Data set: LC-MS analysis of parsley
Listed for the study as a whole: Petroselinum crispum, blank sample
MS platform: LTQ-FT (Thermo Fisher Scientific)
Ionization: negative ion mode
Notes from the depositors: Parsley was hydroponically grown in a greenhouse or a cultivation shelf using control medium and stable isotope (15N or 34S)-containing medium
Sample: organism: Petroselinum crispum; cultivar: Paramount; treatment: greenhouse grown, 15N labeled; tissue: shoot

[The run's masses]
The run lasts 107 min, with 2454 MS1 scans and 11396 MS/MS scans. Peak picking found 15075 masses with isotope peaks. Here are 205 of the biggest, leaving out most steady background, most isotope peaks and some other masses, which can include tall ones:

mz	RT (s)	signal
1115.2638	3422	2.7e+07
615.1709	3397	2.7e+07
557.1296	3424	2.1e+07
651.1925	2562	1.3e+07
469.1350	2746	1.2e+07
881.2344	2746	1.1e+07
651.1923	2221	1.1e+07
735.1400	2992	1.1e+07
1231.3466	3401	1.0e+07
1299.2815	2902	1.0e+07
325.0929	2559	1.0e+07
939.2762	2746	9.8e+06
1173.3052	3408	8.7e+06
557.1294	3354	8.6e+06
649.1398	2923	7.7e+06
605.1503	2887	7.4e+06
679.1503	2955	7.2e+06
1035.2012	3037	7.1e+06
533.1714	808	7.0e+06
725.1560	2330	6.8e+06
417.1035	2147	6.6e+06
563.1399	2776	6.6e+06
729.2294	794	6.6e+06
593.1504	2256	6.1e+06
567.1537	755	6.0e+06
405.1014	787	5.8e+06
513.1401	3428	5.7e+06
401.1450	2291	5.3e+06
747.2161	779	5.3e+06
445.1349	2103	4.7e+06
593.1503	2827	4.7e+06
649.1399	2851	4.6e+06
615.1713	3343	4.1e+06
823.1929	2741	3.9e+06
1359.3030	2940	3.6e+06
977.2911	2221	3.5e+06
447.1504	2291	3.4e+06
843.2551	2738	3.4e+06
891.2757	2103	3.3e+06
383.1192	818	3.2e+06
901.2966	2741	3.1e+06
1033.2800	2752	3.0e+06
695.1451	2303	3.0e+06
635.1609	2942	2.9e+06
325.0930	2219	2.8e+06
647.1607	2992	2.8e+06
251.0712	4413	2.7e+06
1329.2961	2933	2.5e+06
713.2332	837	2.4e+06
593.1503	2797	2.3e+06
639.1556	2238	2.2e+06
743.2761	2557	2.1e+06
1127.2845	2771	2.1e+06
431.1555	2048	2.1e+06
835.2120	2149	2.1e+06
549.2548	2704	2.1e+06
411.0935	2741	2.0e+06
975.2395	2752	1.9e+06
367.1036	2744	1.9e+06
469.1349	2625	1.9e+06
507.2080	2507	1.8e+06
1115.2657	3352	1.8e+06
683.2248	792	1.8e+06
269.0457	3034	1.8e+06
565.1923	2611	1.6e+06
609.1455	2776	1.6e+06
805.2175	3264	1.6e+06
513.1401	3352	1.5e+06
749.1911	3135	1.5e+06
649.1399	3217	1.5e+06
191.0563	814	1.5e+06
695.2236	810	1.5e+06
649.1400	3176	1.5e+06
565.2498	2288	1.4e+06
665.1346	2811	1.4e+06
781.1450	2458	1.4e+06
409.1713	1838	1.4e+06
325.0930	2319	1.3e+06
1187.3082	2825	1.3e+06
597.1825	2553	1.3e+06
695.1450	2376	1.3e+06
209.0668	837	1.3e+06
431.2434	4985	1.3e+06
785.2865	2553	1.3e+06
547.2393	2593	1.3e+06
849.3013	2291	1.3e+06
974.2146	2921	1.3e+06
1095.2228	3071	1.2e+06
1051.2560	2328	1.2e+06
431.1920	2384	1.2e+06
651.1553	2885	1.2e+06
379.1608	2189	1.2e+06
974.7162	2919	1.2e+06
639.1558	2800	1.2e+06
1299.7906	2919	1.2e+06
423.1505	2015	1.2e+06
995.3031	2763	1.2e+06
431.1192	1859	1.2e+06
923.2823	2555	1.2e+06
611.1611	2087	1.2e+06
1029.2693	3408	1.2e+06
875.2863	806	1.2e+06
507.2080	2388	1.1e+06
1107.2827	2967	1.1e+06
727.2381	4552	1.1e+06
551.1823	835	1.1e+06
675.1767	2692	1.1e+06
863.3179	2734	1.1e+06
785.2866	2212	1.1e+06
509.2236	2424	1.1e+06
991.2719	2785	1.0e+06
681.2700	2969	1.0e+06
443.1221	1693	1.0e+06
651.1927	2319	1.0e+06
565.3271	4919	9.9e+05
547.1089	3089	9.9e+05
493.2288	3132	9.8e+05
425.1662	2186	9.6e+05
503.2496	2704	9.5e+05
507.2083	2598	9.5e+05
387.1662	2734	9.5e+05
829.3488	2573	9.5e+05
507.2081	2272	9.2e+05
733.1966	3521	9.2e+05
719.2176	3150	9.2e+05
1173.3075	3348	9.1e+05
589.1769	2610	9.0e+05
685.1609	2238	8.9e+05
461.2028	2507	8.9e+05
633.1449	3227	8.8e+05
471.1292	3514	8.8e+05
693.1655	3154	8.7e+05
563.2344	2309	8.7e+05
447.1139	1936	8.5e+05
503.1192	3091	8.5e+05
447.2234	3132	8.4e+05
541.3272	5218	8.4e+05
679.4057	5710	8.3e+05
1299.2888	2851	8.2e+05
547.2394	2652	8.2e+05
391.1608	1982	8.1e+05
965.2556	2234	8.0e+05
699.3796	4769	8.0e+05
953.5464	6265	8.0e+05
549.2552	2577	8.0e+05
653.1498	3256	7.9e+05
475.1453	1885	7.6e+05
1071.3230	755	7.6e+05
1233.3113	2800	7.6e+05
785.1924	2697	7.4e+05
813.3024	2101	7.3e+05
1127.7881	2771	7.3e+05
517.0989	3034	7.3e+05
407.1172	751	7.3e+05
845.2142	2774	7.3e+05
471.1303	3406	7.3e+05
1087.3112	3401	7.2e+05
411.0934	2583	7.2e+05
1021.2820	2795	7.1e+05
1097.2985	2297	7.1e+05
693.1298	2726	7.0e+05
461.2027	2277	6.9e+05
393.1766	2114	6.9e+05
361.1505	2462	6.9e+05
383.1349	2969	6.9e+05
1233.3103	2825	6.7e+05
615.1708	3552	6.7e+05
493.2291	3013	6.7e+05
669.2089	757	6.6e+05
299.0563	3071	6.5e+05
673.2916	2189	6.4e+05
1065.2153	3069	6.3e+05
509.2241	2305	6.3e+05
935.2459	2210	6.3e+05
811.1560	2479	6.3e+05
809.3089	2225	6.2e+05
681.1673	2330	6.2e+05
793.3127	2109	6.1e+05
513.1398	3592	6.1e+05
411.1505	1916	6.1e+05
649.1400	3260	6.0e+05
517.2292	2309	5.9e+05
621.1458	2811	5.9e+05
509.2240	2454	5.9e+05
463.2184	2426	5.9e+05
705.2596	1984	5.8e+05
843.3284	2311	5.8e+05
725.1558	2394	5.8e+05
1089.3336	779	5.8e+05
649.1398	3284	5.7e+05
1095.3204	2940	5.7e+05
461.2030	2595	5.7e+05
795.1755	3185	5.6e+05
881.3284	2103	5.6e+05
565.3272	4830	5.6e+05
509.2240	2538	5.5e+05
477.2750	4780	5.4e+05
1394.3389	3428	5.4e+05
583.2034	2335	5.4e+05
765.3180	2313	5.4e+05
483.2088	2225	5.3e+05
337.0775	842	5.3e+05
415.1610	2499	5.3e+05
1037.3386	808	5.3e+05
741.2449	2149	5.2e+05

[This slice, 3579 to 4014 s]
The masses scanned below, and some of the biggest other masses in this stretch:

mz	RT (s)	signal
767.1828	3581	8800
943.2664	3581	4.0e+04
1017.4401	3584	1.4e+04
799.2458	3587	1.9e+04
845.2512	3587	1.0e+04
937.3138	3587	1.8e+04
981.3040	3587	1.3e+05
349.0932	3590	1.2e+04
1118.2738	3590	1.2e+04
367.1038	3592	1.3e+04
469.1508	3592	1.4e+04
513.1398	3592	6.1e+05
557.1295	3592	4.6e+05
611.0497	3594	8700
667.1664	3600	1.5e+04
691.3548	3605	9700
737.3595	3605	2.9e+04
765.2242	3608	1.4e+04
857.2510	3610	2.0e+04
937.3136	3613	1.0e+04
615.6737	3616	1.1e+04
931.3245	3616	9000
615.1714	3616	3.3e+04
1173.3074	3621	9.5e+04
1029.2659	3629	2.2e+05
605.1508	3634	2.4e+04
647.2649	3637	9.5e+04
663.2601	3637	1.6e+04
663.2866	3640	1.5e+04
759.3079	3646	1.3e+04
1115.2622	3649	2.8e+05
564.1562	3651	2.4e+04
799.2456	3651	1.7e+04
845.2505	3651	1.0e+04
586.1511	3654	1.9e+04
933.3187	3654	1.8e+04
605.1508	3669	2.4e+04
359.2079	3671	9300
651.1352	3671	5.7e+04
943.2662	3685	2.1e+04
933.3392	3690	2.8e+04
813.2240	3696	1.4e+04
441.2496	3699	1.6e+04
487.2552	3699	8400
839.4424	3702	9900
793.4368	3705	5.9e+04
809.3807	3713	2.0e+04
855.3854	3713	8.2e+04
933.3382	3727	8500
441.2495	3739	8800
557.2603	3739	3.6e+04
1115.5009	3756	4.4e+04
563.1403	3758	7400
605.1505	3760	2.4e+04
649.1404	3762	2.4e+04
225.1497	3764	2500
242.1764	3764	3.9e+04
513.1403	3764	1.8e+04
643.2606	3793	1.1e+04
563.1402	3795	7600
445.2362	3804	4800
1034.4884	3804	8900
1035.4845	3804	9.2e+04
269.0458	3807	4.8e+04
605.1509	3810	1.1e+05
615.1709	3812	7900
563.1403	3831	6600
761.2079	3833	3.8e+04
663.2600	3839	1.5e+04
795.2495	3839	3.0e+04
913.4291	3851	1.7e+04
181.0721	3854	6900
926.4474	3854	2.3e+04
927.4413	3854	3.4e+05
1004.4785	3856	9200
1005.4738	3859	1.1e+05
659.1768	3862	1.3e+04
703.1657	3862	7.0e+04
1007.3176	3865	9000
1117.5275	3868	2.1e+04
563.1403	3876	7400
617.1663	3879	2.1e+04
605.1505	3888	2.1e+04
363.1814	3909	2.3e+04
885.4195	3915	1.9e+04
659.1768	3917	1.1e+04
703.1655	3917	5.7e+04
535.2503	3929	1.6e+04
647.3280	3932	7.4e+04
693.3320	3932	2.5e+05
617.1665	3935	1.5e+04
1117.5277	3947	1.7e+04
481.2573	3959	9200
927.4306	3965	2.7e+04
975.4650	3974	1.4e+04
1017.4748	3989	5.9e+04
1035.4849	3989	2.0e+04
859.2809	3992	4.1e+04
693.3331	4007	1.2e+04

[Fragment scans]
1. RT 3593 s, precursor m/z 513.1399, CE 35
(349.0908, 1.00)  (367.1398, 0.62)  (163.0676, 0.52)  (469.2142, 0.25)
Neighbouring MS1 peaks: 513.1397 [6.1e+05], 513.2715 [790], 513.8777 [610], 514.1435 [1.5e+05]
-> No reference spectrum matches. Ranked ion formulas (unconfirmed): C19H30O14P-, score 0.17.

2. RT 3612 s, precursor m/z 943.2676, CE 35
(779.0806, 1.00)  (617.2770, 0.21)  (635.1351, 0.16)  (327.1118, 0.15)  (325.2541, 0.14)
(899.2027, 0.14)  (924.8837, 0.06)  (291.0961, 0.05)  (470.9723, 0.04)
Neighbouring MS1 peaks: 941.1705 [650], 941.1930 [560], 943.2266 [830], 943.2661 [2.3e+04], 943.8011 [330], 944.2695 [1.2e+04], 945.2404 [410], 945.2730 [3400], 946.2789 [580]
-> Best ion formula, uncertain: C48H47O20-. A better scan would help confirm this. Much of the strong signal is not assigned to this ion.

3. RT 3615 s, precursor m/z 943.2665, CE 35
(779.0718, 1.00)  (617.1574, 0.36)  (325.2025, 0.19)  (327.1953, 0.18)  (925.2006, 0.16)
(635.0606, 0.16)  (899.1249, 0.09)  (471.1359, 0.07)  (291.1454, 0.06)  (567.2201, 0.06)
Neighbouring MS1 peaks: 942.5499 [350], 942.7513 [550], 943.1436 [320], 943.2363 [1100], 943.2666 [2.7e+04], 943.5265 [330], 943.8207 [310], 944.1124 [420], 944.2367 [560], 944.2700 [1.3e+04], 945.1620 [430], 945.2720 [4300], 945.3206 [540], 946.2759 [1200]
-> Best ion formula, uncertain: C48H47O20-. Much of the strong signal is not assigned to this ion.

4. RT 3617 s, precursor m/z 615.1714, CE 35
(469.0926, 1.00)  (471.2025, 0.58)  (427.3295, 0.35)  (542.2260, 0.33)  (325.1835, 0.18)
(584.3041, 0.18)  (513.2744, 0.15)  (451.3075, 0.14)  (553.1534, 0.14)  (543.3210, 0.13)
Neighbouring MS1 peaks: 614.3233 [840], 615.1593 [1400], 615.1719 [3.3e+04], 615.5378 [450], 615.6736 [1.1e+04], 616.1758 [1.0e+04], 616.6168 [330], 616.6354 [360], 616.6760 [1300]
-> Best ion formula, uncertain: C30H31O14-.

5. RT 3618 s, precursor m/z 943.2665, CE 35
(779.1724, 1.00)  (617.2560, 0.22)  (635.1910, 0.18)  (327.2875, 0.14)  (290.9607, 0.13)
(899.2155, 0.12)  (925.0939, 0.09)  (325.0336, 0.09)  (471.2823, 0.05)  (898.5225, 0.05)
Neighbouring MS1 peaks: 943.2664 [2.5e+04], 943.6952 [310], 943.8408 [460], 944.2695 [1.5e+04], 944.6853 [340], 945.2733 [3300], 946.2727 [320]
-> Best ion formula, uncertain: C48H47O20-. A better scan would help confirm this.

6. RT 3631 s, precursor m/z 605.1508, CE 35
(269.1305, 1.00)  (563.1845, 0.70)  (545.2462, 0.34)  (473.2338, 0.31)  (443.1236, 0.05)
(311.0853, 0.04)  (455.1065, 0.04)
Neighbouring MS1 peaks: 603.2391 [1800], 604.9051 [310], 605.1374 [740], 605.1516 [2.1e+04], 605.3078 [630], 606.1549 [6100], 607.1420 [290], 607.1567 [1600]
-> Best ion formula, uncertain: C28H29O15-. A better scan would help confirm this. Much of the strong signal is not assigned to this ion.

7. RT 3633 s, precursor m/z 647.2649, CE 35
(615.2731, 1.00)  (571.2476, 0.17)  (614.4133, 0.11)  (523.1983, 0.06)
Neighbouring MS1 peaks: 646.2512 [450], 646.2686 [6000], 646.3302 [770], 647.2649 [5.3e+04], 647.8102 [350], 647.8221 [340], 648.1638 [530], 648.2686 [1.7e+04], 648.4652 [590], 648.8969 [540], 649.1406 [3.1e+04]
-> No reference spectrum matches. Ranked ion formulas (unconfirmed): C32H43N2O10S-, score 0.09.

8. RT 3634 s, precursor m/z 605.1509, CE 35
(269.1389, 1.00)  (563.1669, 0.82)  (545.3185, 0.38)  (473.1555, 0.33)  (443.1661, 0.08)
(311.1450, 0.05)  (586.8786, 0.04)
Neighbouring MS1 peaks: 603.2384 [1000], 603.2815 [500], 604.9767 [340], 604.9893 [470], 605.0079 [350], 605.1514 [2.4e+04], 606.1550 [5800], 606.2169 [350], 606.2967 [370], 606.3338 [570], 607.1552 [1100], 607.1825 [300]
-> Best ion formula, uncertain: C28H29O15-. A better scan would help confirm this. Much of the strong signal is not assigned to this ion.

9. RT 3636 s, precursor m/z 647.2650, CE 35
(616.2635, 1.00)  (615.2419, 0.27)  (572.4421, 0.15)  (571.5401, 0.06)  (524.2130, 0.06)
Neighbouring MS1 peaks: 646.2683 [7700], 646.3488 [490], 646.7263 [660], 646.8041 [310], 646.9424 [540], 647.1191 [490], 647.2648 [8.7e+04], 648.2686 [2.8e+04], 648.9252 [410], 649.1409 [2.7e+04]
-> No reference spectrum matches. Ranked ion formulas (unconfirmed): C28H43N2O15-, score 0.11.

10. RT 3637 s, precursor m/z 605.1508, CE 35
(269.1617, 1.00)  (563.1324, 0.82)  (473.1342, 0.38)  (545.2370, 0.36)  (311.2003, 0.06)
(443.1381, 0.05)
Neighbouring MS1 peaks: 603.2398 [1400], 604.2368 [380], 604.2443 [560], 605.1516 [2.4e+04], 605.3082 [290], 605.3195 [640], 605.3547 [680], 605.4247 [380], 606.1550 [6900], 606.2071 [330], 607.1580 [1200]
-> Ion formula C28H29O15-; adduct and structure open. A better scan would help confirm this.

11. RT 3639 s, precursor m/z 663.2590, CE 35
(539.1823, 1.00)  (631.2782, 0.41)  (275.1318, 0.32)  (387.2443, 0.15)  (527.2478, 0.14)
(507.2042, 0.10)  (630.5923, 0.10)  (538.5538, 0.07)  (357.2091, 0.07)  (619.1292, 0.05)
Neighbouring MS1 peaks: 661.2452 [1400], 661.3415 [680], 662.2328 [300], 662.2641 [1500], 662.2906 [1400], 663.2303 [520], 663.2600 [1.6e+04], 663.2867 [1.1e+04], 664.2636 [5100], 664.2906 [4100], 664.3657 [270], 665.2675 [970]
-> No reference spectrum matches. Ranked ion formulas (unconfirmed): C35H44N4O3PS2-, score 0.08.

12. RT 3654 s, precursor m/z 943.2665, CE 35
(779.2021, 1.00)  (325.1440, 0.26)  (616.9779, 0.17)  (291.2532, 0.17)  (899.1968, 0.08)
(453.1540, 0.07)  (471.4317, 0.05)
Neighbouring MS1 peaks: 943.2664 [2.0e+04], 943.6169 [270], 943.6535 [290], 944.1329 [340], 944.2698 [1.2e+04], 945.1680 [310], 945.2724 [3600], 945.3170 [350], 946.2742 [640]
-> Best ion formula, uncertain: C48H47O20-.
Peak assignments: 325.1440 = C20H21O4-; 453.1540 = C25H25O8-; 779.2021 = C35H39O20-

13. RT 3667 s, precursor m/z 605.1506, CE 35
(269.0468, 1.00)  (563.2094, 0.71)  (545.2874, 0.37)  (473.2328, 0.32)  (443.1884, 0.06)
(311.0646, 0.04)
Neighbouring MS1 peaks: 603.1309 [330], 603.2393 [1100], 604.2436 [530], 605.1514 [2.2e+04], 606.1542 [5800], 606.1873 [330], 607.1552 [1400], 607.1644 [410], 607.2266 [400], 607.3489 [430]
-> Ion formula C28H29O15-; adduct and structure open. A better scan would help confirm this. Much of the strong signal is not assigned to this ion.

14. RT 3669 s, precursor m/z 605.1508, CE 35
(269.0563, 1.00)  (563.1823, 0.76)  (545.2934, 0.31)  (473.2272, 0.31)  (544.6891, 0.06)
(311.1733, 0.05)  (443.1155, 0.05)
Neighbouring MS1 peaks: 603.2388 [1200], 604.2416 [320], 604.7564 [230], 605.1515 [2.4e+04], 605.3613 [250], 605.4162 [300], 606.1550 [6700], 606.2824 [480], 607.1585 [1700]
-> Ion formula C28H29O15-; adduct and structure open. A better scan would help confirm this. Much of the strong signal is not assigned to this ion.

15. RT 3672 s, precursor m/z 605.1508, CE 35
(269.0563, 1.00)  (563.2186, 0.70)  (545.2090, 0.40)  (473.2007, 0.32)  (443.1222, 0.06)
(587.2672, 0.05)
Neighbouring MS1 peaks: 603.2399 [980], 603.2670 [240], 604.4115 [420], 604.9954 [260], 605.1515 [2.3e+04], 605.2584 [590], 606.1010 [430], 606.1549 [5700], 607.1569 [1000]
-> Ion formula C28H29O15-; adduct and structure open. A better scan would help confirm this. Much of the strong signal is not assigned to this ion.

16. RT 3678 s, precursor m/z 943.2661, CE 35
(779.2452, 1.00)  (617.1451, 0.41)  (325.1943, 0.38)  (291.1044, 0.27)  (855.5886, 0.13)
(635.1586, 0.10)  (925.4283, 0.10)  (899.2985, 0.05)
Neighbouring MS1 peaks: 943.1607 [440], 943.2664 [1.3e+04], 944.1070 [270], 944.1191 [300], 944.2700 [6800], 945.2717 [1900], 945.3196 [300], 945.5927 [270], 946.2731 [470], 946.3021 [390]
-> Best ion formula, uncertain: C48H47O20-. A better scan would help confirm this.

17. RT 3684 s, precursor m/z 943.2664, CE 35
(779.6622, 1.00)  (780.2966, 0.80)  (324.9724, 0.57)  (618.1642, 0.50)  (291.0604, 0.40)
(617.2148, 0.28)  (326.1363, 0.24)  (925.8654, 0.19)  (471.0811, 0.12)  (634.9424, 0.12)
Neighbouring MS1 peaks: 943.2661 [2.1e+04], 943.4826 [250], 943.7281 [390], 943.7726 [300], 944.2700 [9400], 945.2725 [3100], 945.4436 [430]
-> Best ion formula, uncertain: C48H47O20-. A better scan would help confirm this. Much of the strong signal is not assigned to this ion.

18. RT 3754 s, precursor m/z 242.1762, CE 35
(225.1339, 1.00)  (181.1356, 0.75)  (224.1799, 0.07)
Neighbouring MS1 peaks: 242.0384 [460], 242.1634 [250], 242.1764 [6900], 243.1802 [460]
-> Best ion formula, uncertain: C13H24NO3-. A better scan would help confirm this. Much of the strong signal is not assigned to this ion.

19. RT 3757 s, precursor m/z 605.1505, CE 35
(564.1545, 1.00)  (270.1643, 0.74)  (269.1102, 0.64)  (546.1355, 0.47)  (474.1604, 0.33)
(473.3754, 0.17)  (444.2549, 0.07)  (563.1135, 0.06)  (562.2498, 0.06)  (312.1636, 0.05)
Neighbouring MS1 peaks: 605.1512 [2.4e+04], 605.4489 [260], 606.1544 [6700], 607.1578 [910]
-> Best ion formula, uncertain: C28H29O15-. A better scan would help confirm this. Much of the strong signal is not assigned to this ion.

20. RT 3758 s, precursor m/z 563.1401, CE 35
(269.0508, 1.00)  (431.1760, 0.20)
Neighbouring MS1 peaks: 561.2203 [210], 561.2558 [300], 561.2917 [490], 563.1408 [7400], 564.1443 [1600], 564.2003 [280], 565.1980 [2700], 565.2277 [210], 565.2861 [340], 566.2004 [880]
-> C26H27O14-; most likely C26H28O14 as [M-H]-. No structure assigned.
Peak assignments: 269.0508 = C8H13O10-

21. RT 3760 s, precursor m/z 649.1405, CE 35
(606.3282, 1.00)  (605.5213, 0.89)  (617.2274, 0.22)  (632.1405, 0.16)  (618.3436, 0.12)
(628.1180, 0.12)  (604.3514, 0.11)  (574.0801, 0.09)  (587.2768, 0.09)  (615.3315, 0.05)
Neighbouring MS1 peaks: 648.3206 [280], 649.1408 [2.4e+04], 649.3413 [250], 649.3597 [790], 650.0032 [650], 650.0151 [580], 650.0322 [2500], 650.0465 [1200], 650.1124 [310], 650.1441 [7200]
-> Best ion formula, uncertain: C29H29O17-. Much of the strong signal is not assigned to this ion.

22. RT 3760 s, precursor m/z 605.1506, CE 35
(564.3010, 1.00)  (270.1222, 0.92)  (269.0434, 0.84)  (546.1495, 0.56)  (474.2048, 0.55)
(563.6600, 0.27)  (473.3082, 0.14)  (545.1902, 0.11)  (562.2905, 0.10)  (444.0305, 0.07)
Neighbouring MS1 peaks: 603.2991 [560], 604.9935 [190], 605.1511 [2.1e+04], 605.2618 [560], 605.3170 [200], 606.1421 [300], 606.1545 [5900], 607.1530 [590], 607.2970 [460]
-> Best ion formula, uncertain: C28H29O15-. A better scan would help confirm this. Much of the strong signal is not assigned to this ion.

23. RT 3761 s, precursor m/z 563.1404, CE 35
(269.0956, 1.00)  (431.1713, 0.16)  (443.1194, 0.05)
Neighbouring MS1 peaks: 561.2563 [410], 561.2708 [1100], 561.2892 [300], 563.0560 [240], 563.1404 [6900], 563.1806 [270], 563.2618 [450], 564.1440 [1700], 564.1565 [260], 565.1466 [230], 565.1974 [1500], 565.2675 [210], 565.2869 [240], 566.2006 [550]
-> Best ion formula, uncertain: C26H27O14-. A better scan would help confirm this.

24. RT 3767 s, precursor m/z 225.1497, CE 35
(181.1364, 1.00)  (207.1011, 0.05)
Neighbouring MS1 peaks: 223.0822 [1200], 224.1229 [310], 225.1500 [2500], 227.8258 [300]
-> Best ion formula, uncertain: C13H21O3-. Much of the strong signal is not assigned to this ion.

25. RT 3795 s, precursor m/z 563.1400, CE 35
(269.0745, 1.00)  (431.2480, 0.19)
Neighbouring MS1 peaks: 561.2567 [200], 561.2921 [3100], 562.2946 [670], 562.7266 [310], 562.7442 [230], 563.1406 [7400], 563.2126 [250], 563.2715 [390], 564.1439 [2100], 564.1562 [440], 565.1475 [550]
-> Best ion formula, uncertain: C26H27O14-. A better scan would help confirm this. Much of the strong signal is not assigned to this ion.

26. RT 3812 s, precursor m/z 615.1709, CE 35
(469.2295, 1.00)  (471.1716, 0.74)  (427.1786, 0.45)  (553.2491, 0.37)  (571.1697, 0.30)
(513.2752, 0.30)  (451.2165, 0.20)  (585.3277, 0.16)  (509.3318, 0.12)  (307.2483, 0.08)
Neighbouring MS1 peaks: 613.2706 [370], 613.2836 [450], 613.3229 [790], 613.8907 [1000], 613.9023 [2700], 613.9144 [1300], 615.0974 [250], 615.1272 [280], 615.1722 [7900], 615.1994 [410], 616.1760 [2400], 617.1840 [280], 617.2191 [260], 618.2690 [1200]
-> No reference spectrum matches. Ranked ion formulas (unconfirmed): C22H37N2O14P2-, score 0.08.

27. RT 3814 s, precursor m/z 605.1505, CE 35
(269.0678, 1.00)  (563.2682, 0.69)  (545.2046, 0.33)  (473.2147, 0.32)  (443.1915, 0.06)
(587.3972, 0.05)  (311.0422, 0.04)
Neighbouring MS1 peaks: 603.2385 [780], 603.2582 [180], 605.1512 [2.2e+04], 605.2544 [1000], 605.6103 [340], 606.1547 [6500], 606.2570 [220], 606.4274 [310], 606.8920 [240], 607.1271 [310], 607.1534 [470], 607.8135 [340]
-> Ion formula C28H29O15-; adduct and structure open. A better scan would help confirm this. Much of the strong signal is not assigned to this ion.

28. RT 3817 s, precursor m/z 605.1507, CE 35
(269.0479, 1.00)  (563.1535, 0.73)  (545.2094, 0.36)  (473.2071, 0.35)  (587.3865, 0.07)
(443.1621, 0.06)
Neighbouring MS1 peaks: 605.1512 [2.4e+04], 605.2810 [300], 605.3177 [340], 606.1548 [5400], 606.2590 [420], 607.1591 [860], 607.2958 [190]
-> Ion formula C28H29O15-; adduct and structure open. A better scan would help confirm this. Much of the strong signal is not assigned to this ion.

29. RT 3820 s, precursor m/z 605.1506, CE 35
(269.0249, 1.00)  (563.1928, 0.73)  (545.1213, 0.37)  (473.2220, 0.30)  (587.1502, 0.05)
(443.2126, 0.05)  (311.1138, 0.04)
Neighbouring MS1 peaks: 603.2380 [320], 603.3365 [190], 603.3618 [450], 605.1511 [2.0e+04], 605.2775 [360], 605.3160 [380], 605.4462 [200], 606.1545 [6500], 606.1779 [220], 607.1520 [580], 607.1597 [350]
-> Ion formula C28H29O15-; adduct and structure open. A better scan would help confirm this. Much of the strong signal is not assigned to this ion.

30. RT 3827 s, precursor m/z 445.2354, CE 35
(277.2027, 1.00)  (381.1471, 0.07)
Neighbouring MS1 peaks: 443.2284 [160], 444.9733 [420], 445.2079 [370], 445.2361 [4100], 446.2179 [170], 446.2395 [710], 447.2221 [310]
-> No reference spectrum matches. Ranked ion formulas (unconfirmed): C22H38O7P-, score 0.58. Top candidate: [M-H]- of C22H39O7P.

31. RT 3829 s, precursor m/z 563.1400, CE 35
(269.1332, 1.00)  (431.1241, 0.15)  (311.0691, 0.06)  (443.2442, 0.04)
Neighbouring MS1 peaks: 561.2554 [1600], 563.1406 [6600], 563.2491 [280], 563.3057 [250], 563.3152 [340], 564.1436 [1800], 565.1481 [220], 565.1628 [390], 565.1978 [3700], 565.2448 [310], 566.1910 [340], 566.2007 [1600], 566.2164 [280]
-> Best ion formula, uncertain: C26H27O14-. Another ion of the same compound would help confirm this.
Peak assignments: 269.1332 = C21H17-

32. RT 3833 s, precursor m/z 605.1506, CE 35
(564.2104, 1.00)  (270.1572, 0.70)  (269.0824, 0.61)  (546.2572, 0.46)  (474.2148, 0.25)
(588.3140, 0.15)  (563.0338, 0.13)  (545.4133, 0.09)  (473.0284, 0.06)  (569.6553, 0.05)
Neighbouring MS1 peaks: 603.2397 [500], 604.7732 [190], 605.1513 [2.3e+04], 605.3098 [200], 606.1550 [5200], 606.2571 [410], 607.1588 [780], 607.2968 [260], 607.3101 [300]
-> Best ion formula, uncertain: C28H29O15-. Much of the strong signal is not assigned to this ion.

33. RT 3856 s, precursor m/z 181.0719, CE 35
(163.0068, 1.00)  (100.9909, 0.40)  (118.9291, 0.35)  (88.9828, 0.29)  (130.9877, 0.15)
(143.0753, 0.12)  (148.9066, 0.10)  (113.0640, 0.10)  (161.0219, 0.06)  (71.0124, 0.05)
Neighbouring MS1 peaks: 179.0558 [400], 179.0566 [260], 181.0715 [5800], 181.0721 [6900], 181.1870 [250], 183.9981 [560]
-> Best ion formula, uncertain: C6H13O6-. A better scan would help confirm this. Much of the strong signal is not assigned to this ion.

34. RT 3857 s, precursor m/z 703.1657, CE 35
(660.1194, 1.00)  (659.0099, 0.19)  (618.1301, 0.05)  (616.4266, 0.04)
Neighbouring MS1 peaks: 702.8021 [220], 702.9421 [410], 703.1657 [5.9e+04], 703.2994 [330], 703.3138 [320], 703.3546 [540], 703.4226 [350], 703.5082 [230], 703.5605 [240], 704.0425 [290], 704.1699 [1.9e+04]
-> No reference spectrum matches. Ranked ion formulas (unconfirmed): C28H32FN2O18-, score 1.00. Top candidate: [M-H]- of C28H33FN2O18. If C28H32FN2O18-: peaks explained: 660.1194 C26H27FNO18-, 618.1301 C24H28NO18-.

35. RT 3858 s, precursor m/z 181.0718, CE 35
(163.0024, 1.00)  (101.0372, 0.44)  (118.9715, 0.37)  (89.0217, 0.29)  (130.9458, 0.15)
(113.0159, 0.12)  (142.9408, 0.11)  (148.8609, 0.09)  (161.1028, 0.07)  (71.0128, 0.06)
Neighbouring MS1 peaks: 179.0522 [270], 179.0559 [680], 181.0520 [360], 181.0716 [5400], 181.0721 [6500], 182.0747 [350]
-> C6H13O6-; most likely C6H14O6 as [M-H]-. No structure assigned. Much of the strong signal is not assigned to this ion. The spectrum may be mixed.

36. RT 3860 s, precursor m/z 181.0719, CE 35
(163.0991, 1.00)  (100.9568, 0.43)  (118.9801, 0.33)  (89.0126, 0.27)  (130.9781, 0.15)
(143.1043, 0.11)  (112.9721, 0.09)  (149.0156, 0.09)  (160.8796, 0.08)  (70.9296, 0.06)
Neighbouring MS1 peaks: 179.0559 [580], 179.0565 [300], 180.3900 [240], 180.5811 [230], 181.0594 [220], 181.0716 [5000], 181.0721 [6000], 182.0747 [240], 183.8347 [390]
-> Best ion formula, uncertain: C6H13O6-. Much of the strong signal is not assigned to this ion.

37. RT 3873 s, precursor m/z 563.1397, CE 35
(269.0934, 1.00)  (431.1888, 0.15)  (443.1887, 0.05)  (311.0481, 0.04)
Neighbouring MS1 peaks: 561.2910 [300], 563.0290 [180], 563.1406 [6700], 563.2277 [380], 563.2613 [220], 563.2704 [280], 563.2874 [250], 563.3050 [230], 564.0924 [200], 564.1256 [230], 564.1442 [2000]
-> Ion formula C26H27O14-; adduct and structure open. A better scan would help confirm this. Much of the strong signal is not assigned to this ion.

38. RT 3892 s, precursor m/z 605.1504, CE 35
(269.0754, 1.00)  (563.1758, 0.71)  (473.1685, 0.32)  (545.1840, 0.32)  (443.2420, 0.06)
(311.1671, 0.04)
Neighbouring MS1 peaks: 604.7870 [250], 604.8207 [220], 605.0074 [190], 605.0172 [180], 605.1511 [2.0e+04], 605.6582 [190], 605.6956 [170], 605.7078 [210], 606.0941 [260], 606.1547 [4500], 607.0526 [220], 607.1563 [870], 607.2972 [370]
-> Best ion formula, uncertain: C28H29O15-. A better scan would help confirm this. Much of the strong signal is not assigned to this ion.

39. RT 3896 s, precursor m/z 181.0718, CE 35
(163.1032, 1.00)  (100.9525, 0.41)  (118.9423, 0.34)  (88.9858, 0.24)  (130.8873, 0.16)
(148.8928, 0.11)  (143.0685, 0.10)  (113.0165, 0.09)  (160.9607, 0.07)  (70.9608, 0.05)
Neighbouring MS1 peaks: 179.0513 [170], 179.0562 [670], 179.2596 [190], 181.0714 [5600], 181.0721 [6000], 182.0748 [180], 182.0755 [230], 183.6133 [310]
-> Best ion formula, uncertain: C6H13O6-. Much of the strong signal is not assigned to this ion. The spectrum may be mixed.

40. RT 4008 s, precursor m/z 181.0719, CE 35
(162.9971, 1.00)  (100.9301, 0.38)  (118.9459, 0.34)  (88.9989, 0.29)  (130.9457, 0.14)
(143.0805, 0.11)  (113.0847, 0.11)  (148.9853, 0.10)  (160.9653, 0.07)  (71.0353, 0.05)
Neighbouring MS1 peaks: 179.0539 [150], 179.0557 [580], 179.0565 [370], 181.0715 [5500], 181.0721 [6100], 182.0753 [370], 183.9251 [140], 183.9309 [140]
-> Best ion formula, uncertain: C6H13O6-. Much of the strong signal is not assigned to this ion. The spectrum may be mixed.

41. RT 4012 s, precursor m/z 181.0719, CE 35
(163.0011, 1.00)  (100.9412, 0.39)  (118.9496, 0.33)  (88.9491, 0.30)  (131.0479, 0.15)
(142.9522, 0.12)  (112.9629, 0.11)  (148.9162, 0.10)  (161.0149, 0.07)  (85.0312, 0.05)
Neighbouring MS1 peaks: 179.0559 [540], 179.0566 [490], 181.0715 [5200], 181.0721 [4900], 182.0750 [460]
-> Best ion formula, uncertain: C6H13O6-. A better scan would help confirm this. Much of the strong signal is not assigned to this ion. The spectrum may be mixed.

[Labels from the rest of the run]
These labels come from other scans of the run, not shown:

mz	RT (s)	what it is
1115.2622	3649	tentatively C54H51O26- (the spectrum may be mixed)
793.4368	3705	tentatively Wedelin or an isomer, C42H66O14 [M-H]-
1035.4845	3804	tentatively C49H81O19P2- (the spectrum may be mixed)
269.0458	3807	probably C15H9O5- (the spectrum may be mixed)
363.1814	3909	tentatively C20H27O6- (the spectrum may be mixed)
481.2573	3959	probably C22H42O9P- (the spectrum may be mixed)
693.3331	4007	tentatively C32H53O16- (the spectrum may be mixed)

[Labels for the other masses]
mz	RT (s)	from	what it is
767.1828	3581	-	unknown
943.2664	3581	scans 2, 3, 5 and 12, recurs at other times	tentatively C48H47O20- (the spectrum may be mixed) (perhaps background, or a peak's tail)
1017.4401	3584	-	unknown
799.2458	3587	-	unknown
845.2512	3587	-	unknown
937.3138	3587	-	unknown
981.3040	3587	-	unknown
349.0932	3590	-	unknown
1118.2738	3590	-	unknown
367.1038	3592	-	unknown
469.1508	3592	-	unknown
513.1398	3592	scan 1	unknown
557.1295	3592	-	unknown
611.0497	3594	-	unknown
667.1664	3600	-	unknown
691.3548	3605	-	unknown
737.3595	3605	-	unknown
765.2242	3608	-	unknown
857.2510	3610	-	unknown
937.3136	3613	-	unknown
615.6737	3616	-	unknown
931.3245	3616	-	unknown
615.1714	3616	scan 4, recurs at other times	tentatively C30H31O14- (perhaps background, or a peak's tail)
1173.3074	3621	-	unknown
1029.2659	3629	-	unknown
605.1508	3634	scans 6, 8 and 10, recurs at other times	tentatively C28H29O15- (the spectrum may be mixed) (perhaps background, or a peak's tail)
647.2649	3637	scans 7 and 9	unknown
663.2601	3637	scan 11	unknown
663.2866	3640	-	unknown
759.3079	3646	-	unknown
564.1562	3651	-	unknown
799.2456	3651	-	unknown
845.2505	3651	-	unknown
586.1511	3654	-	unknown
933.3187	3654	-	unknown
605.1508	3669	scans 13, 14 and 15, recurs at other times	probably C28H29O15- (the spectrum may be mixed) (perhaps background, or a peak's tail)
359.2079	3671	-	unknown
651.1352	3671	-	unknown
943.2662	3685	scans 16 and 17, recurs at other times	tentatively C48H47O20- (perhaps background, or a peak's tail)
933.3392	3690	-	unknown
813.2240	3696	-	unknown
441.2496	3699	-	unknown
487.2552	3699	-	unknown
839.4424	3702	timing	probably [M+HCOO]- of the molecule that gives 793.4368 (tentatively Wedelin or an isomer)
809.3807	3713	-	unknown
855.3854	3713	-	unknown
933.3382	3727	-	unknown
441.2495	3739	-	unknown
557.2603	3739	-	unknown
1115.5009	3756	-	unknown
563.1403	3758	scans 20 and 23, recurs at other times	probably C26H28O14 [M-H]- (perhaps background, or a peak's tail)
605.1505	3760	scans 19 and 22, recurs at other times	tentatively C28H29O15- (the spectrum may be mixed) (perhaps background, or a peak's tail)
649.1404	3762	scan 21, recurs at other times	tentatively C29H29O17- (the spectrum may be mixed) (perhaps background, or a peak's tail)
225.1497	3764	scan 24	tentatively C13H21O3- (the spectrum may be mixed)
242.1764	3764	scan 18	tentatively C13H24NO3- (the spectrum may be mixed)
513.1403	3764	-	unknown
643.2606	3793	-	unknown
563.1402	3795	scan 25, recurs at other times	tentatively C26H27O14- (the spectrum may be mixed) (perhaps background, or a peak's tail)
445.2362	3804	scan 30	unknown
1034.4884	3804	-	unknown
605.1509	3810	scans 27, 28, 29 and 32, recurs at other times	probably C28H29O15- (the spectrum may be mixed) (perhaps background, or a peak's tail)
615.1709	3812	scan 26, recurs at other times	unknown (perhaps background, or a peak's tail)
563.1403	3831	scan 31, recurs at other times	tentatively C26H27O14- (perhaps background, or a peak's tail)
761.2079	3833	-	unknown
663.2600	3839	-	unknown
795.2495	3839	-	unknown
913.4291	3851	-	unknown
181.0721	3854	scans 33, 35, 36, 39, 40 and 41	probably C6H14O6 [M-H]- (the spectrum may be mixed)
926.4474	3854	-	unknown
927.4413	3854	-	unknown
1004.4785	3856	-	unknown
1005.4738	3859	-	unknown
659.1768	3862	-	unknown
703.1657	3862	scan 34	unknown
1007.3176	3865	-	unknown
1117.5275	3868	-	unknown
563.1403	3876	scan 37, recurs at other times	probably C26H27O14- (the spectrum may be mixed) (perhaps background, or a peak's tail)
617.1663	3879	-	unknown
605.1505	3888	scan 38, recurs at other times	tentatively C28H29O15- (the spectrum may be mixed) (perhaps background, or a peak's tail)
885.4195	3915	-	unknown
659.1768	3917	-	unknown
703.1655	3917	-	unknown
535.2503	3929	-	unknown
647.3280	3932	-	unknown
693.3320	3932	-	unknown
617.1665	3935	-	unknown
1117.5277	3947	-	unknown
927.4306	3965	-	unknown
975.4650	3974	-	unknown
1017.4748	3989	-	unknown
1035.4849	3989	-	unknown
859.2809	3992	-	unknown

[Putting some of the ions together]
- At 3705 s, 2 masses probably come from one molecule, tentatively Wedelin or an isomer (C42H66O14): 793.4368 [M-H]- and 839.4424 [M+HCOO]-.